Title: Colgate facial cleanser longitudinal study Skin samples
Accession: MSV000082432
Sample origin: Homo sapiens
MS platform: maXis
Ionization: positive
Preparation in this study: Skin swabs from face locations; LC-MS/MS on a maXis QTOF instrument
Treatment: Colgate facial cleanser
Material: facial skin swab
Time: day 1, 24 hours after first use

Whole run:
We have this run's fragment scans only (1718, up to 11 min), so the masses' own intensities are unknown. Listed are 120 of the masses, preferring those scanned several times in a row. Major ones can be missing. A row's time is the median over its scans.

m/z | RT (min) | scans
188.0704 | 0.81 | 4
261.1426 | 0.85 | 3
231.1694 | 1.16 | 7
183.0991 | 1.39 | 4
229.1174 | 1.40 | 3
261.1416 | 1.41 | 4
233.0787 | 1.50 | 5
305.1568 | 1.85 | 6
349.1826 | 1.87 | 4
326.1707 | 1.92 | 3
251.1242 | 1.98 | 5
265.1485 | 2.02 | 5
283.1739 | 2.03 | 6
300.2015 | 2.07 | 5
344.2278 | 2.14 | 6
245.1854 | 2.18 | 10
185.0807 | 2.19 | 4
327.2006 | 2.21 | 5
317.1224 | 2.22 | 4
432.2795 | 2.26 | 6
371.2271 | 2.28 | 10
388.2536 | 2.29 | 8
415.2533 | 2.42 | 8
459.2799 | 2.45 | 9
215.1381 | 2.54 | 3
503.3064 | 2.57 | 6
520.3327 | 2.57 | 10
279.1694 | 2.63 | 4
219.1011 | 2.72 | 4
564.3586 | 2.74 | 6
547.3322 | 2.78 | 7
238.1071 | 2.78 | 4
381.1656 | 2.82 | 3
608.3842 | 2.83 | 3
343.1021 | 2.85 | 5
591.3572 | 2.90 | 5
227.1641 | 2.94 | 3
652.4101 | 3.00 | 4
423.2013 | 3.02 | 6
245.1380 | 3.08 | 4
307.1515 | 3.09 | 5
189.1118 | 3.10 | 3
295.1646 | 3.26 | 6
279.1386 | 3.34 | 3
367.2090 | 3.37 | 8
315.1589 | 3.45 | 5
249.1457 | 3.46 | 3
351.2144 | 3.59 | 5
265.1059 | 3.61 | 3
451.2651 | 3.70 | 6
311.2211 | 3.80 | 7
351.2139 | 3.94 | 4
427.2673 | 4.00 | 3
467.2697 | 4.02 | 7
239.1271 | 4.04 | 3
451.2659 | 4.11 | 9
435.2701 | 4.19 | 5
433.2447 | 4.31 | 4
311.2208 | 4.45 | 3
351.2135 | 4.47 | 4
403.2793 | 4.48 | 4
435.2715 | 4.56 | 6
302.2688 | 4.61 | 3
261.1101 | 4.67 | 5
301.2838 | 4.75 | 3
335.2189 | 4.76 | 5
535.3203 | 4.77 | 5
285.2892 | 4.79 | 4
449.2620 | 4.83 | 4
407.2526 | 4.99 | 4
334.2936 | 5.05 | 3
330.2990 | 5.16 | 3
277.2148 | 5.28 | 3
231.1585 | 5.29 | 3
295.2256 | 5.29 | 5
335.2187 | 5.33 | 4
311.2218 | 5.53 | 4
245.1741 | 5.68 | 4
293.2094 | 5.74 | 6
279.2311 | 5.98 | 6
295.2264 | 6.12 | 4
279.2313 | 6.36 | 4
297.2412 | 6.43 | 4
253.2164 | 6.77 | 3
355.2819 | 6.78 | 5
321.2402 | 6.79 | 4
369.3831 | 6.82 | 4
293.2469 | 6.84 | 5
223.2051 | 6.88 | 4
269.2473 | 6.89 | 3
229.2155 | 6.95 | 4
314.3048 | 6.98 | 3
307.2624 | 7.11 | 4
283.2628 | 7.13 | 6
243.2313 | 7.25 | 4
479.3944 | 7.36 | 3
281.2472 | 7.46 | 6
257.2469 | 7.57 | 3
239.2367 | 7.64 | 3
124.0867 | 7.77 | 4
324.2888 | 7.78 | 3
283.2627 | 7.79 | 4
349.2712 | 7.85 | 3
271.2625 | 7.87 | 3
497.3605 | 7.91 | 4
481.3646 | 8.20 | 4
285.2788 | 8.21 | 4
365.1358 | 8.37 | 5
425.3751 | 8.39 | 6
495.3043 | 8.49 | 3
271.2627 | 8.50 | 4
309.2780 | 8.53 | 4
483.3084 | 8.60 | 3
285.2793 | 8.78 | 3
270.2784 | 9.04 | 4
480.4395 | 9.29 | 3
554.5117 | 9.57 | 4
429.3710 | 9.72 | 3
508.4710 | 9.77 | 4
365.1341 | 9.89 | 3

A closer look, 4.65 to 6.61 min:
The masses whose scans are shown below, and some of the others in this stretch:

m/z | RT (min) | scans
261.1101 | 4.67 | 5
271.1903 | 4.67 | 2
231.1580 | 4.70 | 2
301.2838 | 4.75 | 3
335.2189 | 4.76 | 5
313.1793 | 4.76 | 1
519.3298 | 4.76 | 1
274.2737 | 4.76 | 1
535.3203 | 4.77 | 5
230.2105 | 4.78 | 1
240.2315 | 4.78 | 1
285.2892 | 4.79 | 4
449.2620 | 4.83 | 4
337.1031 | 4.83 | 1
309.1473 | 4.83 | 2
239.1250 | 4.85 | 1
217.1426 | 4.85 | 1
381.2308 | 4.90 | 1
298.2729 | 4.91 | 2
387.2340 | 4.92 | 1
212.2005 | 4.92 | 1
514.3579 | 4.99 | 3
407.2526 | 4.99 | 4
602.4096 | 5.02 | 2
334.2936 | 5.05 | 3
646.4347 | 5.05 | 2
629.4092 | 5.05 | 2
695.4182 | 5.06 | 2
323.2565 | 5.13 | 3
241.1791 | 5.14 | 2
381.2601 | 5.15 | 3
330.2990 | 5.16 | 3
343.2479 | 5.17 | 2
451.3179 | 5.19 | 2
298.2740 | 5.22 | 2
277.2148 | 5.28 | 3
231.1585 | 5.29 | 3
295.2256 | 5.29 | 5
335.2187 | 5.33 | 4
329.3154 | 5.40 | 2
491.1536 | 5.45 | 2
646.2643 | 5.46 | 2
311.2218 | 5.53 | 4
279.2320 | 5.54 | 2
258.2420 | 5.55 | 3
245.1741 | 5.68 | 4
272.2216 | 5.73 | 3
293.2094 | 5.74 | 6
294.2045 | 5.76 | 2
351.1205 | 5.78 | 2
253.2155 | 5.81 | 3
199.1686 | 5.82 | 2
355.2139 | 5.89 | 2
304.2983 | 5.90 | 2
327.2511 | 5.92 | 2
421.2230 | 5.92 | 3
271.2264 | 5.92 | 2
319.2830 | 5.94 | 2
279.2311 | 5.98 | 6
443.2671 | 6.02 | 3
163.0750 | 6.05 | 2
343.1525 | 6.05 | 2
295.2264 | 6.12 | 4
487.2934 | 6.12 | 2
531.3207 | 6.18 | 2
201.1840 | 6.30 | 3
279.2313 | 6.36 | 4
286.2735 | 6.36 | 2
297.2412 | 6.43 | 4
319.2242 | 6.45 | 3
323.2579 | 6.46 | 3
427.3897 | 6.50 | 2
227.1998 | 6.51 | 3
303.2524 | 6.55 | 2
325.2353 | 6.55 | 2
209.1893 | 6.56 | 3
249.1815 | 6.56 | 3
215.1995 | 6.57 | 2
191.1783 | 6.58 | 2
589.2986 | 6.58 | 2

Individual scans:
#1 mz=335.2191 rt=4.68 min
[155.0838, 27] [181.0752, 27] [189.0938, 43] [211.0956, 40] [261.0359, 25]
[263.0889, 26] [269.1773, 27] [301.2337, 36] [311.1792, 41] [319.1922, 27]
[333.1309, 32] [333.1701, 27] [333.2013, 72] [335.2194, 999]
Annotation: Tentative composition C18H32NaO4+. This scan alone may not settle the call.

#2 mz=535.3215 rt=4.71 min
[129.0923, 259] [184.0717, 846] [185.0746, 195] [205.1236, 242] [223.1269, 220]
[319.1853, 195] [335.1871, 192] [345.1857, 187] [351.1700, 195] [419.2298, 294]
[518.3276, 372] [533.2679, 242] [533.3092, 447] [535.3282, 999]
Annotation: No formula scored well. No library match.

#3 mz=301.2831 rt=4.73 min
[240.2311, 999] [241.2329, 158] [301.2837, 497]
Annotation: Likely lauramidopropyl dimethylamine oxide, CCCCCCCCCCCC(=O)NCCC[N+](C)(C)[O-] or a close isomer (C17H36N2O2, [M+H]+). Likely class: Fatty Acyls.
Annotated peaks: 240.2311 C15H30NO+ (C2H7NO lost) | 301.2837 precursor

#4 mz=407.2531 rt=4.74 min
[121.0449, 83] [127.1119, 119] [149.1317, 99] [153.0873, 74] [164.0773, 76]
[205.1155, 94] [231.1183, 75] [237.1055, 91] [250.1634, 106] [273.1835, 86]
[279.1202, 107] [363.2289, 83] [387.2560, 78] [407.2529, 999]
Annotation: Fragments with one fitting formula: 149.1317 C11H17+, 127.1119 C8H15O+. No formula scored well. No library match.

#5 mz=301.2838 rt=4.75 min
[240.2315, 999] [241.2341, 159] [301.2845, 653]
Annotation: Likely lauramidopropyl dimethylamine oxide, CCCCCCCCCCCC(=O)NCCC[N+](C)(C)[O-] or a close isomer (C17H36N2O2, [M+H]+). Likely class: Fatty Acyls.
Annotated peaks: 240.2315 C15H30NO+ (C2H7NO lost) | 301.2845 precursor

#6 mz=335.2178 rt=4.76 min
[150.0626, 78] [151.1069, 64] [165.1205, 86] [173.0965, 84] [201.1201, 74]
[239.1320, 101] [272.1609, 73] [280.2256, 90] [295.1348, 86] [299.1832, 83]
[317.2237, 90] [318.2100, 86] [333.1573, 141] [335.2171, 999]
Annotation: Tentative composition C18H32NaO4+. This scan alone may not settle the call.

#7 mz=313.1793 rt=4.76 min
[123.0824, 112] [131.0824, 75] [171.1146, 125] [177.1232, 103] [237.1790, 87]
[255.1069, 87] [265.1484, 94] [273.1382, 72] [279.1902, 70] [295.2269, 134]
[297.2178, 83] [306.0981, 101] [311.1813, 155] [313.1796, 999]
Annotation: Tentative composition C20H25O3+. This scan alone may not settle the call.

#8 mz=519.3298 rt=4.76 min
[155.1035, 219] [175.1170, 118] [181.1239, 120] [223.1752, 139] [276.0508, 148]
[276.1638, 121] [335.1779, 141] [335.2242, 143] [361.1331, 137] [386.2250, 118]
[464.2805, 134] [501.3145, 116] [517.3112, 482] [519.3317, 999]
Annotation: Tentative composition C28H48NaO7+. This scan alone may not settle the call.

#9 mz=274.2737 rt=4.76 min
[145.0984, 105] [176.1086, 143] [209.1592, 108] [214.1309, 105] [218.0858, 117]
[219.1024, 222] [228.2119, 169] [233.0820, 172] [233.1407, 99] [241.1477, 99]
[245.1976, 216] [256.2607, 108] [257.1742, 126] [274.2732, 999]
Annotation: Tentative composition C16H36NO2+.

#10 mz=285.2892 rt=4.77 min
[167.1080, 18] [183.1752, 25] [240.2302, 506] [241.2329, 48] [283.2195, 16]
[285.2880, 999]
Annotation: Ion C17H37N2O+, likely [M+H]+ of C17H36N2O; structure open. This scan alone may not settle the call.
Chance of each structure for C17H36N2O [M+H]+: N-[3-(Dimethylamino)propyl]dodecanamide, CCCCCCCCCCCC(=O)NCCCN(C)C 9% | N-[2-(dimethylamino)ethyl]tridecanamide, CCCCCCCCCCCCC(=O)NCCN(C)C 4% | N-[3-(ethylamino)propyl]dodecanamide, CCCCCCCCCCCC(=O)NCCCNCC 3% | not listed 84%
Annotated peaks: 183.1752 C12H23O+ | 240.2302 C15H30NO+ (C2H7N lost) | 285.2880 precursor

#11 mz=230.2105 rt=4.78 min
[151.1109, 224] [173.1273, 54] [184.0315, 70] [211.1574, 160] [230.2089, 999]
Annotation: Tentative composition C13H28NO2+.

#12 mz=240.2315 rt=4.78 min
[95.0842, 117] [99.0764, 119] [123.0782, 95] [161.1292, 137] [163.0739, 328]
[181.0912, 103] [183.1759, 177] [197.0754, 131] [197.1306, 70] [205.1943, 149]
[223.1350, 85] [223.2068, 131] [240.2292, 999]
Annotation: Tentative composition C15H30NO+.

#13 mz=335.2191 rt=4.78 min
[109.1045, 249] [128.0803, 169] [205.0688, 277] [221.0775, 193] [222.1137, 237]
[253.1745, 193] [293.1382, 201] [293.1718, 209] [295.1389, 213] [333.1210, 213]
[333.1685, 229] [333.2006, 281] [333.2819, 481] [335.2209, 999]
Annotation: Tentative composition C20H31O4+. This scan alone may not settle the call. Much of the strong signal is not assigned to this ion.

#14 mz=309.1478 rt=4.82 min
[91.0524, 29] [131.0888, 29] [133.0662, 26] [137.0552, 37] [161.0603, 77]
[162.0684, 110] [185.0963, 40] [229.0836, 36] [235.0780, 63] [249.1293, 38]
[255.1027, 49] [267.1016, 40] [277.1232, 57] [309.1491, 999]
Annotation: Tentative composition C20H21O3+.

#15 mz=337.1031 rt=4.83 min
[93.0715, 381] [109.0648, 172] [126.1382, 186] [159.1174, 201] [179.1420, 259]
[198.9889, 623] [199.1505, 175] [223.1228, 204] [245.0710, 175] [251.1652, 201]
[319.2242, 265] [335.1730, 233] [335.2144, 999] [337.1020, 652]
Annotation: Ion formula C18H18NaO5+; adduct and structure open. Another ion of the same compound would help confirm this. Much of the strong signal is not assigned to this ion.

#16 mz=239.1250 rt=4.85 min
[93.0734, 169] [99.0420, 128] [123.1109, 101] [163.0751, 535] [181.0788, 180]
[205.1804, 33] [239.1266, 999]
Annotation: Tentative composition C11H20NaO4+.

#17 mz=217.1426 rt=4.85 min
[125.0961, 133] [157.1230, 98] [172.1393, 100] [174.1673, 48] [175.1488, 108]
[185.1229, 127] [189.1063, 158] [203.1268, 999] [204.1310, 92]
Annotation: Ion C11H21O4+, likely [M+H]+ of C11H20O4; structure open. This scan alone may not settle the call.
Chance of each structure for C11H20O4 [M+H]+: Dimethyl azelate, COC(=O)CCCCCCCC(=O)OC 37% | Undecanedioic acid, O=C(O)CCCCCCCCCC(=O)O 5% | 10-Methoxy-10-oxodecanoic acid, COC(=O)CCCCCCCCC(=O)O 4% | not listed 54%
Annotated peaks: 125.0961 C8H13O+ (C3H8O3 lost) | 157.1230 C9H17O2+ (C2H4O2 lost) | 203.1268 C10H19O4+ (CH2 lost)

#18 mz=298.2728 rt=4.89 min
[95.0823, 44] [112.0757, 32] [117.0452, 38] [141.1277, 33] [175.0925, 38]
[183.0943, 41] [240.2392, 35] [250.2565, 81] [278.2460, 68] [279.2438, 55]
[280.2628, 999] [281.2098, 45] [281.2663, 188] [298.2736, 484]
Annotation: Ion C18H36NO2+, likely [M+H]+ of C18H35NO2; structure open. This scan alone may not settle the call.
Annotated peaks: 280.2628 C18H34NO+ (H2O lost) | 298.2736 precursor

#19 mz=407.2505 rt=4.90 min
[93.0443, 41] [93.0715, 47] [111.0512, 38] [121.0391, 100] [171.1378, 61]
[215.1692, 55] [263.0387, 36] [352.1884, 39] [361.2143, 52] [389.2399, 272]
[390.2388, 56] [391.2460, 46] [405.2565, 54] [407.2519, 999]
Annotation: Precursor loses H2O to 389.2399. No formula scored well. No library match.

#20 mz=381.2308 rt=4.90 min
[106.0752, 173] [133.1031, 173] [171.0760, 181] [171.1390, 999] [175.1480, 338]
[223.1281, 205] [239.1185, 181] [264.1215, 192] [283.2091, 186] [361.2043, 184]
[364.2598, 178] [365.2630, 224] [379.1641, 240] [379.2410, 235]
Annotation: No formula scored well. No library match.

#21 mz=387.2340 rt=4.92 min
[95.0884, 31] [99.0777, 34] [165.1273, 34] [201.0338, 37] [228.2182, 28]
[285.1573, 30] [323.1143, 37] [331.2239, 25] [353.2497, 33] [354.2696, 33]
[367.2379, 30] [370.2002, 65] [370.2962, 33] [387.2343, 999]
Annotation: Ion formula C18H36NaO7+; adduct and structure open. Another ion of the same compound would help confirm this.

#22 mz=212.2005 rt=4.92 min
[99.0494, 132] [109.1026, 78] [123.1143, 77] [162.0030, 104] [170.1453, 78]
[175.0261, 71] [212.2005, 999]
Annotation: Tentative composition C13H26NO+.

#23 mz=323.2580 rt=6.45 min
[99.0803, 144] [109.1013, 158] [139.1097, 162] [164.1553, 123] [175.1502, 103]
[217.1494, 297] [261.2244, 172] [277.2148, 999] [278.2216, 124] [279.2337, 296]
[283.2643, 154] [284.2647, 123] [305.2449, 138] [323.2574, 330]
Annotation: Ion C20H35O3+, likely [M+H]+ of C20H34O3; structure open.
Annotated peaks: 99.0803 C6H11O+ | 109.1013 C8H13+ | 277.2148 C18H29O2+ (C2H6O lost) | 305.2449 C20H33O2+ (H2O lost) | 323.2574 precursor

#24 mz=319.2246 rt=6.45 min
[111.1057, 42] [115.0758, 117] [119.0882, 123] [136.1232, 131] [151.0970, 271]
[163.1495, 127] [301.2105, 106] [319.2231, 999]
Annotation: Tentative composition C20H31O3+. This scan alone may not settle the call.

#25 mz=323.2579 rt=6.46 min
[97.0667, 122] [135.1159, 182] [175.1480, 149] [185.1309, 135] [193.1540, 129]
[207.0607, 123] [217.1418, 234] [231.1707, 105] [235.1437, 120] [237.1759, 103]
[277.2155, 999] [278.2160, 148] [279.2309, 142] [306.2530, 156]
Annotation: Ion C20H35O3+, likely [M+H]+ of C20H34O3; structure open.
Annotated peaks: 135.1159 C10H15+ | 175.1480 C13H19+ | 277.2155 C18H29O2+ (C2H6O lost) | 279.2309 C18H31O2+ (C2H4O lost)

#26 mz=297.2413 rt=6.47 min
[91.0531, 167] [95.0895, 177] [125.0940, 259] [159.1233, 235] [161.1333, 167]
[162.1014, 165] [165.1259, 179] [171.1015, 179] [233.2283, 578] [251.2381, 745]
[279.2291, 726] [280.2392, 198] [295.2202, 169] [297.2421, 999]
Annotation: Ion formula C18H33O3+; adduct and structure open.

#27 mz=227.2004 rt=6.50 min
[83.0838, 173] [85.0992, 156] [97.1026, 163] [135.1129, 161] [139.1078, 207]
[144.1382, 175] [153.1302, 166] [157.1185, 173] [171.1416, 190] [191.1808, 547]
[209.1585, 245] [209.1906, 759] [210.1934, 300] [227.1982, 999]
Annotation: Ion formula C14H27O2+; adduct and structure open. This scan alone may not settle the call.

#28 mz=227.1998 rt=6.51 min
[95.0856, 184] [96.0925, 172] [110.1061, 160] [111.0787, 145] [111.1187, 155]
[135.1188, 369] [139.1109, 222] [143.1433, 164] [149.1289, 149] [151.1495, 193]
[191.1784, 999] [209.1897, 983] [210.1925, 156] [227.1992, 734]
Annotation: Tentatively delta-Tetradecalactone, CCCCCCCCCC1CCCC(=O)O1 or a related isomer (C14H26O2, [M+H]+). This scan alone may not settle the call.
Chance of each structure for C14H26O2 [M+H]+: delta-Tetradecalactone, CCCCCCCCCC1CCCC(=O)O1 33% | gamma-Tetradecalactone, CCCCCCCCCCC1CCC(=O)O1 7% | 8-heptyloxocan-2-one, CCCCCCCC1CCCCCC(=O)O1 3% | not listed 57%
Annotated peaks: 95.0856 C7H11+ | 111.0787 C7H11O+ | 139.1109 C9H15O+ (C5H12O lost) | 143.1433 C9H19O+ (C5H8O lost) | 191.1784 C14H23+ (2 H2O lost) | 209.1897 C14H25O+ (H2O lost) | 227.1992 precursor

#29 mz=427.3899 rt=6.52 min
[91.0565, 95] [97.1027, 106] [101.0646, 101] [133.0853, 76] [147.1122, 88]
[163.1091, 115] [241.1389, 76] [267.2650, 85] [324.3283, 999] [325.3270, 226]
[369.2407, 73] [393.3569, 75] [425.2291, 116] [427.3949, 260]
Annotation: Tentative composition C25H51N2O3+.

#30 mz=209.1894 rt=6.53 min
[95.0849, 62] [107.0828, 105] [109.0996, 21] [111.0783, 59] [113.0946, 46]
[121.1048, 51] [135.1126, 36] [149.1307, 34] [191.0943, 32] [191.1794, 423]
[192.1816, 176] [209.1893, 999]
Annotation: Appears at about the same time as scan 28, and the two masses fit one molecule, C14H26O2, as [M+H]+ there and [M+H-H2O]+ here. That would make the ion C14H25O+.
Annotated peaks: 95.0849 C7H11+ | 109.0996 C8H13+ | 113.0946 C7H13O+ (C7H12 lost) | 149.1307 C11H17+ (C3H8O lost) | 191.1794 C14H23+ (H2O lost) | 209.1893 precursor

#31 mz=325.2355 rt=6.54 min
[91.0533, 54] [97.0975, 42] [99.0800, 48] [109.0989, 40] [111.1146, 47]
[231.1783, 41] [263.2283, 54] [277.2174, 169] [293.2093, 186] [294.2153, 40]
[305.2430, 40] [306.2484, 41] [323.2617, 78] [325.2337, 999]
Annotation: Ion formula C19H33O4+; adduct and structure open. This scan alone may not settle the call.

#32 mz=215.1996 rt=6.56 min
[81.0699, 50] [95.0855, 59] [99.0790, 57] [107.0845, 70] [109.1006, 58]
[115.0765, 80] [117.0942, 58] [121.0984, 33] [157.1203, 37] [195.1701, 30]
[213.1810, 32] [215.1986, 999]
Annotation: Tentative composition C13H27O2+.
Chance of each structure for C13H26O2 [M+H]+: CAI-1, CCCCCCCCCC(=O)C(O)CC 20% | not listed 80%
Annotated peaks: 81.0699 C6H9+ | 95.0855 C7H11+ | 99.0790 C6H11O+ | 107.0845 C8H11+ | 109.1006 C8H13+ | 215.1986 precursor

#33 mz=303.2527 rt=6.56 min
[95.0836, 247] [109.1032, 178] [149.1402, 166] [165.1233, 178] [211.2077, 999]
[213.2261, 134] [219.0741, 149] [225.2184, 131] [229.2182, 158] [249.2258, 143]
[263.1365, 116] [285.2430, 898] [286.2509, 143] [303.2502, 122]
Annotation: Ion formula C17H35O4+; adduct and structure open. This scan alone may not settle the call.

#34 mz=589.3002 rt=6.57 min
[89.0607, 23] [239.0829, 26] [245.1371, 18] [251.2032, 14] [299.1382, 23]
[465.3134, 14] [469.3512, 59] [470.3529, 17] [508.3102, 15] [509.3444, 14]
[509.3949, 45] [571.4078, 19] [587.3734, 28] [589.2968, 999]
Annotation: Tentative composition C33H41N4O6+. The call may need more than this one scan.

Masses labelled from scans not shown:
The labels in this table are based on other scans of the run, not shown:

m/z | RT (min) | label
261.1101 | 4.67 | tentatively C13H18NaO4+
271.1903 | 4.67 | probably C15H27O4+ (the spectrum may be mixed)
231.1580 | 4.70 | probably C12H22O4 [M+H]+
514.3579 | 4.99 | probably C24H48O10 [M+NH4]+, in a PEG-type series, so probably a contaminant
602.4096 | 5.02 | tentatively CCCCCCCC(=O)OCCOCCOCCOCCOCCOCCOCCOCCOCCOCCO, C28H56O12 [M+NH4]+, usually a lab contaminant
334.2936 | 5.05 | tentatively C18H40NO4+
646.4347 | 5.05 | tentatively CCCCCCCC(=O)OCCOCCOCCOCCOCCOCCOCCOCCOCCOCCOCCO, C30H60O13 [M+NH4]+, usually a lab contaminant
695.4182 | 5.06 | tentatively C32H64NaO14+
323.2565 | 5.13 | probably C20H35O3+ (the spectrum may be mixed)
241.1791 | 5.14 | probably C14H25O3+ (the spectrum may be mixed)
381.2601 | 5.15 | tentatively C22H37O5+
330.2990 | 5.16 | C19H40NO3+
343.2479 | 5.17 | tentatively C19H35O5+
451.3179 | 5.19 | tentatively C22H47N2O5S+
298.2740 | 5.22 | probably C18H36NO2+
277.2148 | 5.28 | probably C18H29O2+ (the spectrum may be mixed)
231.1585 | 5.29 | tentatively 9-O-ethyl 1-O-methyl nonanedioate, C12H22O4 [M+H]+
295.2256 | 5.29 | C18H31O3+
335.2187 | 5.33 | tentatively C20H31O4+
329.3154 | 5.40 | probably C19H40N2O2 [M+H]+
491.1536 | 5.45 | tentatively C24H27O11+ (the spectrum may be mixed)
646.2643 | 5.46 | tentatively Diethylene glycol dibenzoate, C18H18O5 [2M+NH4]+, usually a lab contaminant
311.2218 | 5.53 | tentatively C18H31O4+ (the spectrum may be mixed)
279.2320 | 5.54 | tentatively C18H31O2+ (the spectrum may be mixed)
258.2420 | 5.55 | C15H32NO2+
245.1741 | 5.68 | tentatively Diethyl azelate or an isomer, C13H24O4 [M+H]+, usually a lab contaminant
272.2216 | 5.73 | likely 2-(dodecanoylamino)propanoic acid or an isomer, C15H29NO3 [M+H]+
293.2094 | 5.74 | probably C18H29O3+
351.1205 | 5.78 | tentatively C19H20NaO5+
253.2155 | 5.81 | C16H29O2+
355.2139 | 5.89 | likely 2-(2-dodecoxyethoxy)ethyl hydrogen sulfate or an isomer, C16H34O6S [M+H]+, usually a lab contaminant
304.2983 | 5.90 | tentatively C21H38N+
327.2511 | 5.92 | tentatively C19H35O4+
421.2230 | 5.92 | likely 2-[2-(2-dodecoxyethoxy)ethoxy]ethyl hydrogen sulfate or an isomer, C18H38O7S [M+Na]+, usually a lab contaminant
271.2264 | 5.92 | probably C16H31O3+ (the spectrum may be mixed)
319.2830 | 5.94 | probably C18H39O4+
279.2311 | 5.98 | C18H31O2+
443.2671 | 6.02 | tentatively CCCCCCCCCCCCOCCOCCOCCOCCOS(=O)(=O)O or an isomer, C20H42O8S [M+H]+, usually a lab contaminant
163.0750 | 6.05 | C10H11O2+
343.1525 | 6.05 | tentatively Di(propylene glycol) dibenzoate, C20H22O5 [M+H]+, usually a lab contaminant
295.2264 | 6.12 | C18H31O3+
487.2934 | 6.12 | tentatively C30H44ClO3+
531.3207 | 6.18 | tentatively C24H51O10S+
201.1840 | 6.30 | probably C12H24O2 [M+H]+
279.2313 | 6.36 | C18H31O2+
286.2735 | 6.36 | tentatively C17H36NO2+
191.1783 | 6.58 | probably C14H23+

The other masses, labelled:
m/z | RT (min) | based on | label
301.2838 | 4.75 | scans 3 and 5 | likely lauramidopropyl dimethylamine oxide or an isomer, C17H36N2O2 [M+H]+, usually a lab contaminant
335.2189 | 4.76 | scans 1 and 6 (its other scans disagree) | tentatively C18H32NaO4+
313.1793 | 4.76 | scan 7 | tentatively C20H25O3+
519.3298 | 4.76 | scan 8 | tentatively C28H48NaO7+
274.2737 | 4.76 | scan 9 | tentatively C16H36NO2+
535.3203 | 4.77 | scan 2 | unknown
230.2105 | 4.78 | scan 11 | tentatively C13H28NO2+
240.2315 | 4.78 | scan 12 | tentatively C15H30NO+
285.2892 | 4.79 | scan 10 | probably C17H36N2O [M+H]+
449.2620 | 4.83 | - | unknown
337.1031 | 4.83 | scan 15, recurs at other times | probably C18H18NaO5+ (the spectrum may be mixed) (perhaps background, or a peak's tail)
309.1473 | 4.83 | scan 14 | tentatively C20H21O3+
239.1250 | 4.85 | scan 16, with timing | probably [M+Na]+ of the molecule that gives 217.1426 (C11H20O4)
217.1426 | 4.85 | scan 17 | probably C11H20O4 [M+H]+
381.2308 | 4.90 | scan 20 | unknown
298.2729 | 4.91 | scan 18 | probably C18H35NO2 [M+H]+
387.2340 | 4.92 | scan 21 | probably C18H36NaO7+
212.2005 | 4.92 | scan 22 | tentatively C13H26NO+
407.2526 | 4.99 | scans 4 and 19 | unknown
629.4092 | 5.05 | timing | probably [M+H]+ of the molecule that gives 646.4347 (C30H60O13), usually a lab contaminant
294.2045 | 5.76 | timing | probably [M+Na]+ of the molecule that gives 272.2216 (likely 2-(dodecanoylamino)propanoic acid or an isomer)
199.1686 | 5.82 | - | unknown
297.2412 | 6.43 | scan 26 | probably C18H33O3+, in a PEG-type series, so probably a contaminant
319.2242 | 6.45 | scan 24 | tentatively C20H31O3+
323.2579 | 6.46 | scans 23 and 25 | probably C20H34O3 [M+H]+
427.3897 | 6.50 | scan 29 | tentatively C25H51N2O3+
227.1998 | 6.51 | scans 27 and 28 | tentatively delta-Tetradecalactone or an isomer, C14H26O2 [M+H]+
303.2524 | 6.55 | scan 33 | probably C17H35O4+
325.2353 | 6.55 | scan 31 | probably C19H33O4+
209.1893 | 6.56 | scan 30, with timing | probably [M+H-H2O]+ of the molecule that gives 227.1998 (tentatively delta-Tetradecalactone or an isomer)
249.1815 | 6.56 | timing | probably [M+Na]+ of the molecule that gives 227.1998 (tentatively delta-Tetradecalactone or an isomer)
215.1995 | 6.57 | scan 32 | tentatively C13H27O2+
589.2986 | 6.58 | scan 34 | tentatively C33H41N4O6+

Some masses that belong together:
- At 4.85 min, 2 masses probably come from one molecule, C11H20O4: 217.1426 [M+H]+ and 239.1250 [M+Na]+.
- At 5.05 min, 2 masses probably come from one molecule, tentatively CCCCCCCC(=O)OCCOCCOCCOCCOCCOCCOCCOCCOCCOCCOCCO (C30H60O13), usually a lab contaminant: 646.4347 [M+NH4]+ and 629.4092 [M+H]+.
- At 5.73 min, 2 masses probably come from one molecule, likely 2-(dodecanoylamino)propanoic acid or an isomer (C15H29NO3): 272.2216 [M+H]+ and 294.2045 [M+Na]+.
- At 6.51 min, 3 masses probably come from one molecule, tentatively delta-Tetradecalactone or an isomer (C14H26O2): 227.1998 [M+H]+, 249.1815 [M+Na]+ and 209.1893 [M+H-H2O]+.